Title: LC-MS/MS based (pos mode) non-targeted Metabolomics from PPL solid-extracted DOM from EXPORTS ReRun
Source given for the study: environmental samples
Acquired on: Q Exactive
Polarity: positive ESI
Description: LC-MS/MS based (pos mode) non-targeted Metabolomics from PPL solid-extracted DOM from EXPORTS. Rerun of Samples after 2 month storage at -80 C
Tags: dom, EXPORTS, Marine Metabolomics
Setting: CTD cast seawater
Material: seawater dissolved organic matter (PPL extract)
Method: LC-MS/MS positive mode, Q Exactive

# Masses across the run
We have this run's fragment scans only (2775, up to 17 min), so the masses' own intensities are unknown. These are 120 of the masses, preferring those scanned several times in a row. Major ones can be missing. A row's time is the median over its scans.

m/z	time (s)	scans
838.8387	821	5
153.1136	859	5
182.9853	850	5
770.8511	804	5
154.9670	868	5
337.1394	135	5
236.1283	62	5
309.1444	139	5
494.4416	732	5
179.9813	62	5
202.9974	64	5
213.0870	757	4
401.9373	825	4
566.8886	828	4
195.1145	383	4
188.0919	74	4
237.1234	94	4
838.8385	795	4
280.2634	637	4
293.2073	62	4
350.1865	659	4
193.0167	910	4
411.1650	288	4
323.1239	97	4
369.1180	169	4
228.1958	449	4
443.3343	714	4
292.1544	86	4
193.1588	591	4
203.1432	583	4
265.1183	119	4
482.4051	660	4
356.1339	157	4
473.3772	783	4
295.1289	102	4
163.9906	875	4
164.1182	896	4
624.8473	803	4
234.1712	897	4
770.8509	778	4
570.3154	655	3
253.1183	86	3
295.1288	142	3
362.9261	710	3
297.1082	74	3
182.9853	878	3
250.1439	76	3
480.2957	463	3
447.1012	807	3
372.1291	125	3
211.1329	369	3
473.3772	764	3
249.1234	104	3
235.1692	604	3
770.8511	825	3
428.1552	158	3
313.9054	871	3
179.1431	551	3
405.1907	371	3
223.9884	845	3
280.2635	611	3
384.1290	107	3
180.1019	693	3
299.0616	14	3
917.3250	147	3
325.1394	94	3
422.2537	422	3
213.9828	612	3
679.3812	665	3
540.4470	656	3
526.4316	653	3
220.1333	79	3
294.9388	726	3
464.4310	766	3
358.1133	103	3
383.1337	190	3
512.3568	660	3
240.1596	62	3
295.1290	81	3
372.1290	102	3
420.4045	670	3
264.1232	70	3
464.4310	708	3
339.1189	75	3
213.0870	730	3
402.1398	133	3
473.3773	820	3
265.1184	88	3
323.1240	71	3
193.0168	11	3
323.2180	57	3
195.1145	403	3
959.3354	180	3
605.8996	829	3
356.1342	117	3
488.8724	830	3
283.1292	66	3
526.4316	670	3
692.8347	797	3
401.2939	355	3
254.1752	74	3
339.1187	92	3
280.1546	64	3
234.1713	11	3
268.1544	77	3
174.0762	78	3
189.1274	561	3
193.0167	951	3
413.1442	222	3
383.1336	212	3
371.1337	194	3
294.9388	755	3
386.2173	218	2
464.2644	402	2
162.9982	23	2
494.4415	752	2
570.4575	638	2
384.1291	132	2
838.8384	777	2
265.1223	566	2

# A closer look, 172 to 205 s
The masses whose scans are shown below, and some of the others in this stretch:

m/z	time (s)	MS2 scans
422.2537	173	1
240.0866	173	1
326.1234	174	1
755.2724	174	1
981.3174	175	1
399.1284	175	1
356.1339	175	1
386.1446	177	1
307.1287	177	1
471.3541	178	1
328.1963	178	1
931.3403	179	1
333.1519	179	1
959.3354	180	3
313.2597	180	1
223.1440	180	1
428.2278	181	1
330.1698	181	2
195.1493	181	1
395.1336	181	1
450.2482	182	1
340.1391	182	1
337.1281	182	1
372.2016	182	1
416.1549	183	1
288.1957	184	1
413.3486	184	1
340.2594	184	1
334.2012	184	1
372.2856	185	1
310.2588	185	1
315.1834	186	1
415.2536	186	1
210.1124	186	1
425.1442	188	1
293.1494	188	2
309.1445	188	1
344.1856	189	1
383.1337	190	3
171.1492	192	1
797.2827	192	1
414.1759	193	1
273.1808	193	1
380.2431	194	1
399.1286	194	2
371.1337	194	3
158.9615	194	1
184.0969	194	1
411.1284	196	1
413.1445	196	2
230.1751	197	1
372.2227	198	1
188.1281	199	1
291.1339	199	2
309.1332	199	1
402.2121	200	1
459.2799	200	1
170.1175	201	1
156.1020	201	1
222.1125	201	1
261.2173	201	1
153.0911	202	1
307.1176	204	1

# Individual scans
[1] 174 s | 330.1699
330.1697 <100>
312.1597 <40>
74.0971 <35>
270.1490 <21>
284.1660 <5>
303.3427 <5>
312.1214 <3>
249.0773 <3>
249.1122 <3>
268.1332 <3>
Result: The ion is C19H24NO4+.
Peak assignments: 74.0971 C4H12N+ | 249.1122 C14H17O4+ loss of C5H7N | 268.1332 C17H18NO2+ loss of C2H6O2 | 270.1490 C17H20NO2+ loss of C2H4O2 | 284.1660 C18H22NO2+ loss of CH2O2 | 312.1597 C19H22NO3+ loss of H2O | 330.1697 C19H24NO4+ (precursor)

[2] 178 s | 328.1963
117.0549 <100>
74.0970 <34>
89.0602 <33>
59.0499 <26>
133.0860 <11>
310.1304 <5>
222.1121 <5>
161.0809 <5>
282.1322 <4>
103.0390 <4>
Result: The ion is C13H30NO8+.
Peak assignments: 59.0499 C3H7O+ | 89.0602 C4H9O2+ | 103.0390 C4H7O3+ | 117.0549 C5H9O3+ | 133.0860 C6H13O3+ | 161.0809 C7H13O4+

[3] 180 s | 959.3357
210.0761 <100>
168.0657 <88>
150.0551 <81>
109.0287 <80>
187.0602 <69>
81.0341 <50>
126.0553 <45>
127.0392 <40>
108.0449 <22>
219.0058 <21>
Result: By mass alone: 168.0657 C8H10NO3+, 127.0392 C6H7O3+, 126.0553 C6H8NO2+, 109.0287 C6H5O2+, 108.0449 C6H6NO+, 81.0341 C5H5O+. No confident formula. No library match.

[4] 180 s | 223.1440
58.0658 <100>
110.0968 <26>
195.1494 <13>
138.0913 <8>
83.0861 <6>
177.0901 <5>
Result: The ion is C12H19N2O2+.
Peak assignments: 58.0658 C3H8N+ | 83.0861 C6H11+ | 110.0968 C7H12N+ | 138.0913 C8H12NO+ loss of C4H7NO | 195.1494 C11H19N2O+ loss of CO

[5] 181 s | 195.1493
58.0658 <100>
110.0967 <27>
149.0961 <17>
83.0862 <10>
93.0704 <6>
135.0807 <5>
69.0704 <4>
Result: The ion is C11H19N2O+.
Peak assignments: 58.0658 C3H8N+ | 69.0704 C5H9+ | 83.0862 C6H11+ | 93.0704 C7H9+ | 110.0967 C7H12N+ loss of C4H7NO | 135.0807 C9H11O+ loss of C2H8N2 | 149.0961 C10H13O+ loss of CH6N2

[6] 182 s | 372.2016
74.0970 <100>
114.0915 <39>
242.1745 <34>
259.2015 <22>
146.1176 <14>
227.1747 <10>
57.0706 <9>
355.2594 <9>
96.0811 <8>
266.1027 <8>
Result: Tentative composition C18H30NO7+.
Peak assignments: 57.0706 C4H9+ | 74.0970 C4H12N+ | 96.0811 C6H10N+ | 114.0915 C6H12NO+ | 146.1176 C7H16NO2+

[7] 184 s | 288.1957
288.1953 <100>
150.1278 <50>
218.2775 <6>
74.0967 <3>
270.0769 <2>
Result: The ion is C18H26NO2+.
Peak assignments: 74.0967 C4H12N+ | 150.1278 C10H16N+ | 288.1953 C18H26NO2+ (precursor)

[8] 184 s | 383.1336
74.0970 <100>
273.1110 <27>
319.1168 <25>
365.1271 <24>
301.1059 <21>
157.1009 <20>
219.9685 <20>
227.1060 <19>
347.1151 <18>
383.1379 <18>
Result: Tentative composition C18H23O9+. This scan alone may not settle the call.

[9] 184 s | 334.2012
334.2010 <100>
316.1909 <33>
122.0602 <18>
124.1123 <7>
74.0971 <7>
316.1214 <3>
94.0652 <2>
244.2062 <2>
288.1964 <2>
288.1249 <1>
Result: Likely formula C19H27NO4 ([M+H]+, ion C19H28NO4+).
Peak assignments: 74.0971 C4H12N+ | 94.0652 C6H8N+ | 122.0602 C7H8NO+ | 124.1123 C8H14N+ | 244.2062 C17H26N+ loss of C2H2O4 | 288.1964 C18H26NO2+ loss of CH2O2 | 316.1909 C19H26NO3+ loss of H2O | 334.2010 C19H28NO4+ (precursor)

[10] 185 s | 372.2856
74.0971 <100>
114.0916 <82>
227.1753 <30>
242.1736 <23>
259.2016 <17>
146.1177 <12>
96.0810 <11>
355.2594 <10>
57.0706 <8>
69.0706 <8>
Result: Likely formula C19H37N3O4 ([M+H]+, ion C19H38N3O4+). This scan alone may not settle the call.
Peak assignments: 57.0706 C4H9+ | 69.0706 C5H9+ | 74.0971 C4H12N+ | 96.0810 C6H10N+ | 114.0916 C6H12NO+ | 146.1177 C7H16NO2+ | 227.1753 C12H23N2O2+ | 259.2016 C13H27N2O3+ | 355.2594 C19H35N2O4+ loss of NH3

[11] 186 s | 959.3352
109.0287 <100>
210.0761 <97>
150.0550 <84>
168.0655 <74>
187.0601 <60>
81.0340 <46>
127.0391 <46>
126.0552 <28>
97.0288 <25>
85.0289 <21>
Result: By mass alone: 168.0655 C8H10NO3+, 150.0550 C8H8NO2+, 127.0391 C6H7O3+, 126.0552 C6H8NO2+, 109.0287 C6H5O2+, 97.0288 C5H5O2+, 85.0289 C4H5O2+, 81.0340 C5H5O+. No confident formula. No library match.

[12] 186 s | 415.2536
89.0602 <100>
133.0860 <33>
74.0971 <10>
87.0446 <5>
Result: Nonaethylene glycol, OCCOCCOCCOCCOCCOCCOCCOCCOCCO; C18H38O10, [M+H]+. No standard was run.
Peak assignments: 87.0446 C4H7O2+ | 89.0602 C4H9O2+ | 133.0860 C6H13O3+
Chance of each structure for C18H38O10 [M+H]+: Nonaethylene glycol, OCCOCCOCCOCCOCCOCCOCCOCCOCCO (0.92) | other (0.08)

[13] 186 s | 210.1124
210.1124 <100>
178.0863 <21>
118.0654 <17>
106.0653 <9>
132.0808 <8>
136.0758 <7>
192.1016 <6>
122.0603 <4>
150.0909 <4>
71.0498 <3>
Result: Likely formula C11H15NO3 ([M+H]+, ion C11H16NO3+).
Peak assignments: 71.0498 C4H7O+ | 106.0653 C7H8N+ | 118.0654 C8H8N+ loss of C3H8O3 | 122.0603 C7H8NO+ loss of C4H8O2 | 132.0808 C9H10N+ loss of C2H6O3 | 136.0758 C8H10NO+ loss of C3H6O2 | 150.0909 C9H12NO+ loss of C2H4O2 | 178.0863 C10H12NO2+ loss of CH4O | 192.1016 C11H14NO2+ loss of H2O | 210.1124 C11H16NO3+ (precursor)
Chance of each structure for C11H15NO3 [M+H]+: methyl 5-(1-oxidopyridin-1-ium-3-yl)pentanoate, COC(=O)CCCCc1ccc[n+]([O-])c1 (0.30) | other (0.70)

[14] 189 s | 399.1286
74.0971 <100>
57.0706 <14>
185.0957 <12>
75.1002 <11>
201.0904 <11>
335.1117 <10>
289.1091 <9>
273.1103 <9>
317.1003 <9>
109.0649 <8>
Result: Likely formula C18H22O10 ([M+H]+, ion C18H23O10+). Some main peaks are unassigned, so the spectrum may be mixed.

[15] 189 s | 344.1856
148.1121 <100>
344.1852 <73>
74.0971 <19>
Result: The ion is C20H26NO4+.
Peak assignments: 74.0971 C4H12N+ | 148.1121 C10H14N+ | 344.1852 C20H26NO4+ (precursor)

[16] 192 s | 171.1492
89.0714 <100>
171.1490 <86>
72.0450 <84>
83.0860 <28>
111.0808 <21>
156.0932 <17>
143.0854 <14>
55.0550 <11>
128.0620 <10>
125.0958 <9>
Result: Likely formula C9H18N2O ([M+H]+, ion C9H19N2O+).
Peak assignments: 55.0550 C4H7+ | 72.0450 C3H6NO+ loss of C6H13N | 83.0860 C6H11+ loss of C3H8N2O | 89.0714 C3H9N2O+ loss of C6H10 | 111.0808 C7H11O+ loss of C2H8N2 | 125.0958 C8H13O+ loss of CH6N2 | 171.1490 C9H19N2O+ (precursor)
Chance of each structure for C9H18N2O [M+H]+: 3-Cyclohexyl-1,1-dimethylurea, CN(C)C(=O)NC1CCCCC1 (0.47) | other (0.53)

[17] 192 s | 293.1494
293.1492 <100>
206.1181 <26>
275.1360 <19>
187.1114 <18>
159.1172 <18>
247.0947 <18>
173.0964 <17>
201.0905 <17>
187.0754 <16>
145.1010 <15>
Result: Tentative composition C15H21N2O4+.
Peak assignments: 145.1010 C11H13+ | 159.1172 C12H15+ | 173.0964 C12H13O+ | 187.0754 C12H11O2+ | 187.1114 C13H15O+ | 206.1181 C12H16NO2+ loss of C3H5NO2 | 293.1492 C15H21N2O4+ (precursor)

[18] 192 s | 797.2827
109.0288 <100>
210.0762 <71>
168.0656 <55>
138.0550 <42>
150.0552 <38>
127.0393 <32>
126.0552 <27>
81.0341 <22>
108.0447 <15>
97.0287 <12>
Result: Tentative composition C32H49N2O21+.
Peak assignments: 81.0341 C5H5O+ | 97.0287 C5H5O2+ | 108.0447 C6H6NO+ | 109.0288 C6H5O2+ | 126.0552 C6H8NO2+ | 127.0393 C6H7O3+ | 138.0550 C7H8NO2+ | 150.0552 C8H8NO2+ | 168.0656 C8H10NO3+ | 210.0762 C10H12NO4+

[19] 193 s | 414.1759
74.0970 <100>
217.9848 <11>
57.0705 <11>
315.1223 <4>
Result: The ion is C19H28NO9+.
Peak assignments: 57.0705 C4H9+

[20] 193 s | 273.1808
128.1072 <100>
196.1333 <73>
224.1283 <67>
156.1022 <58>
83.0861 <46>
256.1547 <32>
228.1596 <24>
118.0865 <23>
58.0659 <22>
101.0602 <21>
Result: Tentative composition C13H25N2O4+.
Peak assignments: 58.0659 C3H8N+ | 83.0861 C6H11+ | 101.0602 C5H9O2+ | 118.0865 C5H12NO2+ | 128.1072 C7H14NO+ | 156.1022 C8H14NO2+ | 196.1333 C11H18NO2+ loss of C2H7NO2 | 224.1283 C12H18NO3+ | 228.1596 C12H22NO3+ loss of CH3NO | 256.1547 C13H22NO4+ loss of NH3

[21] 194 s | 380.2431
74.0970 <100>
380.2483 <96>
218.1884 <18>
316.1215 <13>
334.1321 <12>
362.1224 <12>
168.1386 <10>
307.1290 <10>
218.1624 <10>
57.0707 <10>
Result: By mass alone: 168.1386 C10H18NO+, 74.0970 C4H12N+. Formula candidates: C21H34NO5+ 0.08. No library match.

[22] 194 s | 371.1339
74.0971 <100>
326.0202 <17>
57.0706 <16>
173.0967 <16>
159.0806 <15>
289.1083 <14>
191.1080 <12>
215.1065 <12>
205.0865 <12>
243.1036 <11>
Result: Tentative composition C17H23O9+.
Peak assignments: 57.0706 C4H9+ | 159.0806 C11H11O+ | 173.0967 C12H13O+ | 191.1080 C12H15O2+ | 205.0865 C12H13O3+ | 215.1065 C14H15O2+ | 289.1083 C16H17O5+

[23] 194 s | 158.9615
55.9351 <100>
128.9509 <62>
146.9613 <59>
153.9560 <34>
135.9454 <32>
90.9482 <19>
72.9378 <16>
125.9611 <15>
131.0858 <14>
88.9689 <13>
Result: Likely salt cluster ion.

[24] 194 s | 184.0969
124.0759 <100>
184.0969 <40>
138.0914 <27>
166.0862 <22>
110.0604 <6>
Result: Likely formula C9H13NO3 ([M+H]+, ion C9H14NO3+).
Peak assignments: 110.0604 C6H8NO+ loss of C3H6O2 | 124.0759 C7H10NO+ loss of C2H4O2 | 138.0914 C8H12NO+ loss of CH2O2 | 166.0862 C9H12NO2+ loss of H2O | 184.0969 C9H14NO3+ (precursor)
Chance of each structure for C9H13NO3 [M+H]+: CC1(C)OC(=O)C2C(=O)NCCC21 (0.07) | O=C(O)CC12CCCN1C(=O)CC2 (in silico) (0.04) | other (0.89)

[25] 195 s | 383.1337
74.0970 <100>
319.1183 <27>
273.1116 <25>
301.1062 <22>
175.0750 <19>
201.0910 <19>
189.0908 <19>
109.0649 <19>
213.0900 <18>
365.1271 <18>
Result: Likely formula C18H22O9 ([M+H]+, ion C18H23O9+).
Peak assignments: 109.0649 C7H9O+ | 175.0750 C11H11O2+ | 189.0908 C12H13O2+ | 201.0910 C13H13O2+ | 319.1183 C17H19O6+ loss of CH2O2 + H2O

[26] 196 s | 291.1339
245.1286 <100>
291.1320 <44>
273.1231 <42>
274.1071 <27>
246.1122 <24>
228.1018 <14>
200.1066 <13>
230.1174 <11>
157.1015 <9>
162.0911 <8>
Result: The ion is C15H19N2O4+.
Peak assignments: 157.1015 C12H13+ | 162.0911 C10H12NO+ | 200.1066 C13H14NO+ loss of C2H5NO3 | 228.1018 C14H14NO2+ loss of CH5NO2 | 230.1174 C14H16NO2+ loss of CH3NO2 | 245.1286 C14H17N2O2+ loss of CH2O2 | 246.1122 C14H16NO3+ loss of CH3NO | 273.1231 C15H17N2O3+ loss of H2O | 274.1071 C15H16NO4+ loss of NH3 | 291.1320 C15H19N2O4+ (precursor)

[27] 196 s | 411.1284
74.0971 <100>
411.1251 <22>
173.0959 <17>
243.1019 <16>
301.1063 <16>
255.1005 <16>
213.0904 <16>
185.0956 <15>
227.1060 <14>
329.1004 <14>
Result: Likely formula C19H22O10 ([M+H]+, ion C19H23O10+). This scan alone may not settle the call.
Peak assignments: 173.0959 C12H13O+ | 185.0956 C13H13O+ | 243.1019 C15H15O3+ | 411.1251 C19H23O10+ (precursor)

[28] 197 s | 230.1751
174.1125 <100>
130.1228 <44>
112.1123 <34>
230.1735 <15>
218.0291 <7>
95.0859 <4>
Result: [M+H]+ of C12H23NO3, probably Icaridin, CCC(C)OC(=O)N1CCCCC1CCO.
Peak assignments: 95.0859 C7H11+ | 112.1123 C7H14N+ | 130.1228 C7H16NO+ | 174.1125 C8H16NO3+ loss of C4H8 | 230.1735 C12H24NO3+ (precursor)
Chance of each structure for C12H23NO3 [M+H]+: Icaridin, CCC(C)OC(=O)N1CCCCC1CCO (0.81) | other (0.19)

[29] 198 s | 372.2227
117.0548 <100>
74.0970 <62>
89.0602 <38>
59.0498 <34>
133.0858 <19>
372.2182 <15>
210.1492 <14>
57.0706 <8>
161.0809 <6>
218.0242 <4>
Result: The ion is C15H34NO9+. Class: Carboxylic acids and derivatives.
Peak assignments: 57.0706 C4H9+ | 59.0498 C3H7O+ | 89.0602 C4H9O2+ | 117.0548 C5H9O3+ | 133.0858 C6H13O3+ | 161.0809 C7H13O4+ | 210.1492 C12H20NO2+

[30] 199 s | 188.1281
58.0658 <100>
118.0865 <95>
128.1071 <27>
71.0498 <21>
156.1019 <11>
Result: Likely formula C9H17NO3 ([M+H]+, ion C9H18NO3+). Class: Carboxylic acids and derivatives.
Peak assignments: 58.0658 C3H8N+ | 71.0498 C4H7O+ | 118.0865 C5H12NO2+ loss of C4H6O | 128.1071 C7H14NO+ loss of C2H4O2 | 156.1019 C8H14NO2+ loss of CH4O

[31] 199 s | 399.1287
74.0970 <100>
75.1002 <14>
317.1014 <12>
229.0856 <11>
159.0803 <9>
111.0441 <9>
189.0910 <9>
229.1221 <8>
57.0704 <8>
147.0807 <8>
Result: The ion is C18H23O10+. This scan alone may not settle the call. Some main peaks are unassigned, so the spectrum may be mixed.

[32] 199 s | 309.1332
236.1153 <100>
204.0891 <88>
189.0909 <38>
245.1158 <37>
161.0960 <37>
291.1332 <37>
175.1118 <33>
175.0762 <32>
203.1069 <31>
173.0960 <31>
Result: Likely formula C16H20O6 ([M+H]+, ion C16H21O6+).
Peak assignments: 161.0960 C11H13O+ | 173.0960 C12H13O+ | 175.0762 C11H11O2+ | 175.1118 C12H15O+ | 189.0909 C12H13O2+ | 203.1069 C13H15O2+

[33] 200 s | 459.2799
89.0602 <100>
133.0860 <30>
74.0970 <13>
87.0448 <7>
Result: decaethylene glycol, OCCOCCOCCOCCOCCOCCOCCOCCOCCOCCO; C20H42O11, [M+H]+. No standard was run.
Peak assignments: 87.0448 C4H7O2+ | 89.0602 C4H9O2+ | 133.0860 C6H13O3+
Chance of each structure for C20H42O11 [M+H]+: decaethylene glycol, OCCOCCOCCOCCOCCOCCOCCOCCOCCOCCO (0.90) | other (0.10)

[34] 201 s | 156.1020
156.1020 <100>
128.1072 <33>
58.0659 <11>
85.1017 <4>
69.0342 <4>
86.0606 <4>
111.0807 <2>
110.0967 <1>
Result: Likely formula C8H13NO2 ([M+H]+, ion C8H14NO2+).
Peak assignments: 58.0659 C3H8N+ loss of C5H6O2 | 69.0342 C4H5O+ loss of C4H9NO | 85.1017 C6H13+ loss of C2HNO2 | 86.0606 C4H8NO+ loss of C4H6O | 110.0967 C7H12N+ loss of CH2O2 | 111.0807 C7H11O+ loss of CH3NO | 128.1072 C7H14NO+ loss of CO | 156.1020 C8H14NO2+ (precursor)
Chance of each structure for C8H13NO2 [M+H]+: 3,3,4,4-tetramethylpyrrolidine-2,5-dione, CC1(C)C(=O)NC(=O)C1(C)C (0.12) | 3-methyl-4-propan-2-ylpyrrolidine-2,5-dione, CC(C)C1C(=O)NC(=O)C1C (0.03) | other (0.85)

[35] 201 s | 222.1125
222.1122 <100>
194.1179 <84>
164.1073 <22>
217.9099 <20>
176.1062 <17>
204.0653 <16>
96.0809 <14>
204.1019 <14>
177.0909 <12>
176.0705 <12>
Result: The ion is C12H16NO3+.
Peak assignments: 96.0809 C6H10N+ | 164.1073 C10H14NO+ loss of C2H2O2 | 176.0705 C10H10NO2+ loss of C2H6O | 177.0909 C11H13O2+ loss of CH3NO | 194.1179 C11H16NO2+ loss of CO | 204.1019 C12H14NO2+ loss of H2O | 222.1122 C12H16NO3+ (precursor)

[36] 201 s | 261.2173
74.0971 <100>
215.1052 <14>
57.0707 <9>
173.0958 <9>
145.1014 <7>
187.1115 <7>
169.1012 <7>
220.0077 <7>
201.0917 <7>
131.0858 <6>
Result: By mass alone: 74.0971 C4H12N+. Formula candidates: C13H29N2O3+ 0.08. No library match.

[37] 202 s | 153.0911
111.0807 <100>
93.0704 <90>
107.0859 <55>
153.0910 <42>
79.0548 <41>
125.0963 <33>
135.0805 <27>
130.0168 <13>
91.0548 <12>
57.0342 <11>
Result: The ion is C9H13O2+.
Peak assignments: 57.0342 C3H5O+ loss of C6H8O | 79.0548 C6H7+ loss of C3H6O2 | 91.0548 C7H7+ loss of C2H6O2 | 93.0704 C7H9+ loss of C2H4O2 | 107.0859 C8H11+ loss of CH2O2 | 111.0807 C7H11O+ loss of C2H2O | 125.0963 C8H13O+ loss of CO | 135.0805 C9H11O+ loss of H2O | 153.0910 C9H13O2+ (precursor)

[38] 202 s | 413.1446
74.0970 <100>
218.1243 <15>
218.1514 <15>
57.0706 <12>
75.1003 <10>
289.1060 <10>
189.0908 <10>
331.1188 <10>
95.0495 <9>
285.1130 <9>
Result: The ion is C19H25O10+. This scan alone may not settle the call. Some main peaks are unassigned, so the spectrum may be mixed.

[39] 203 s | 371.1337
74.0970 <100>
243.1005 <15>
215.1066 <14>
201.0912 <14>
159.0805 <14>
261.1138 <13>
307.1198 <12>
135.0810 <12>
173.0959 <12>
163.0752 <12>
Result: Tentative composition C17H23O9+.
Peak assignments: 135.0810 C9H11O+ | 159.0805 C11H11O+ | 163.0752 C10H11O2+ | 173.0959 C12H13O+ | 201.0912 C13H13O2+ | 215.1066 C14H15O2+

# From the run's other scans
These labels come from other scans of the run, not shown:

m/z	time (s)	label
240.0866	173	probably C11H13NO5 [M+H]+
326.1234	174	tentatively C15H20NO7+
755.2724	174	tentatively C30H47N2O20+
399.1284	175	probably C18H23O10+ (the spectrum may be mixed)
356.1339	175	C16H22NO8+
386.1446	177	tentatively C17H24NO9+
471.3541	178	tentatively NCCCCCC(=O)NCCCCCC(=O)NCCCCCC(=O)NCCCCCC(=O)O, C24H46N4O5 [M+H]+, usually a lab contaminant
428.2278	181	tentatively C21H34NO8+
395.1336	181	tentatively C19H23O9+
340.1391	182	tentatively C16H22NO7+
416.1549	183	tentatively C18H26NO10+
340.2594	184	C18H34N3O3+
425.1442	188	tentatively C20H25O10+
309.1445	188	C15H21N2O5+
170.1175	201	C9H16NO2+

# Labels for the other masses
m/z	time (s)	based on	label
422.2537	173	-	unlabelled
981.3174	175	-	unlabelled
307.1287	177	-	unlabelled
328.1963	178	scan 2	C13H30NO8+
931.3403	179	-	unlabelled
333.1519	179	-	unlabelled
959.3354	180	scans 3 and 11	unlabelled
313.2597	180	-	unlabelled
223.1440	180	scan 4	C12H19N2O2+
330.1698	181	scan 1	C19H24NO4+
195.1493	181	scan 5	C11H19N2O+
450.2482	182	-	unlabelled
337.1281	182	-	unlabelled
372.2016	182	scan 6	tentatively C18H30NO7+
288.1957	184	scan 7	C18H26NO2+
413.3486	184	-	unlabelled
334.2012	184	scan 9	probably C19H27NO4 [M+H]+
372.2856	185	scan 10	probably C19H37N3O4 [M+H]+
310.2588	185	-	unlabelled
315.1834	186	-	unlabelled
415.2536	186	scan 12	Nonaethylene glycol, C18H38O10 [M+H]+, usually a lab contaminant
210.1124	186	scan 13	probably C11H15NO3 [M+H]+
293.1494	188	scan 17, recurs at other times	tentatively C15H21N2O4+ (perhaps background, or a peak's tail)
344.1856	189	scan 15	C20H26NO4+
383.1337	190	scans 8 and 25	probably C18H22O9 [M+H]+
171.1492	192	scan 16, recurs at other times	probably C9H18N2O [M+H]+ (perhaps background, or a peak's tail)
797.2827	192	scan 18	tentatively C32H49N2O21+
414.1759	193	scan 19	C19H28NO9+
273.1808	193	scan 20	tentatively C13H25N2O4+
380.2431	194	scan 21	unlabelled
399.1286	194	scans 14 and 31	probably C18H22O10 [M+H]+ (the spectrum may be mixed)
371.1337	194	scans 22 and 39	tentatively C17H23O9+
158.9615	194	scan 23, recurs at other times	probably a salt cluster ion (perhaps background, or a peak's tail)
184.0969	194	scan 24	probably C9H13NO3 [M+H]+
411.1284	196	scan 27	probably C19H22O10 [M+H]+
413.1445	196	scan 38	probably C19H25O10+ (the spectrum may be mixed)
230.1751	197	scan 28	likely Icaridin, C12H23NO3 [M+H]+
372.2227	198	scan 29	C15H34NO9+
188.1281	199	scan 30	probably C9H17NO3 [M+H]+
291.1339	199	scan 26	C15H19N2O4+
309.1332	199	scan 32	probably C16H20O6 [M+H]+
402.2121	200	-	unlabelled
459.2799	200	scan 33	decaethylene glycol, C20H42O11 [M+H]+, usually a lab contaminant
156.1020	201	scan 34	probably C8H13NO2 [M+H]+
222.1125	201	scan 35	C12H16NO3+
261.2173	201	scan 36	unlabelled
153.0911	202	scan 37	C9H13O2+
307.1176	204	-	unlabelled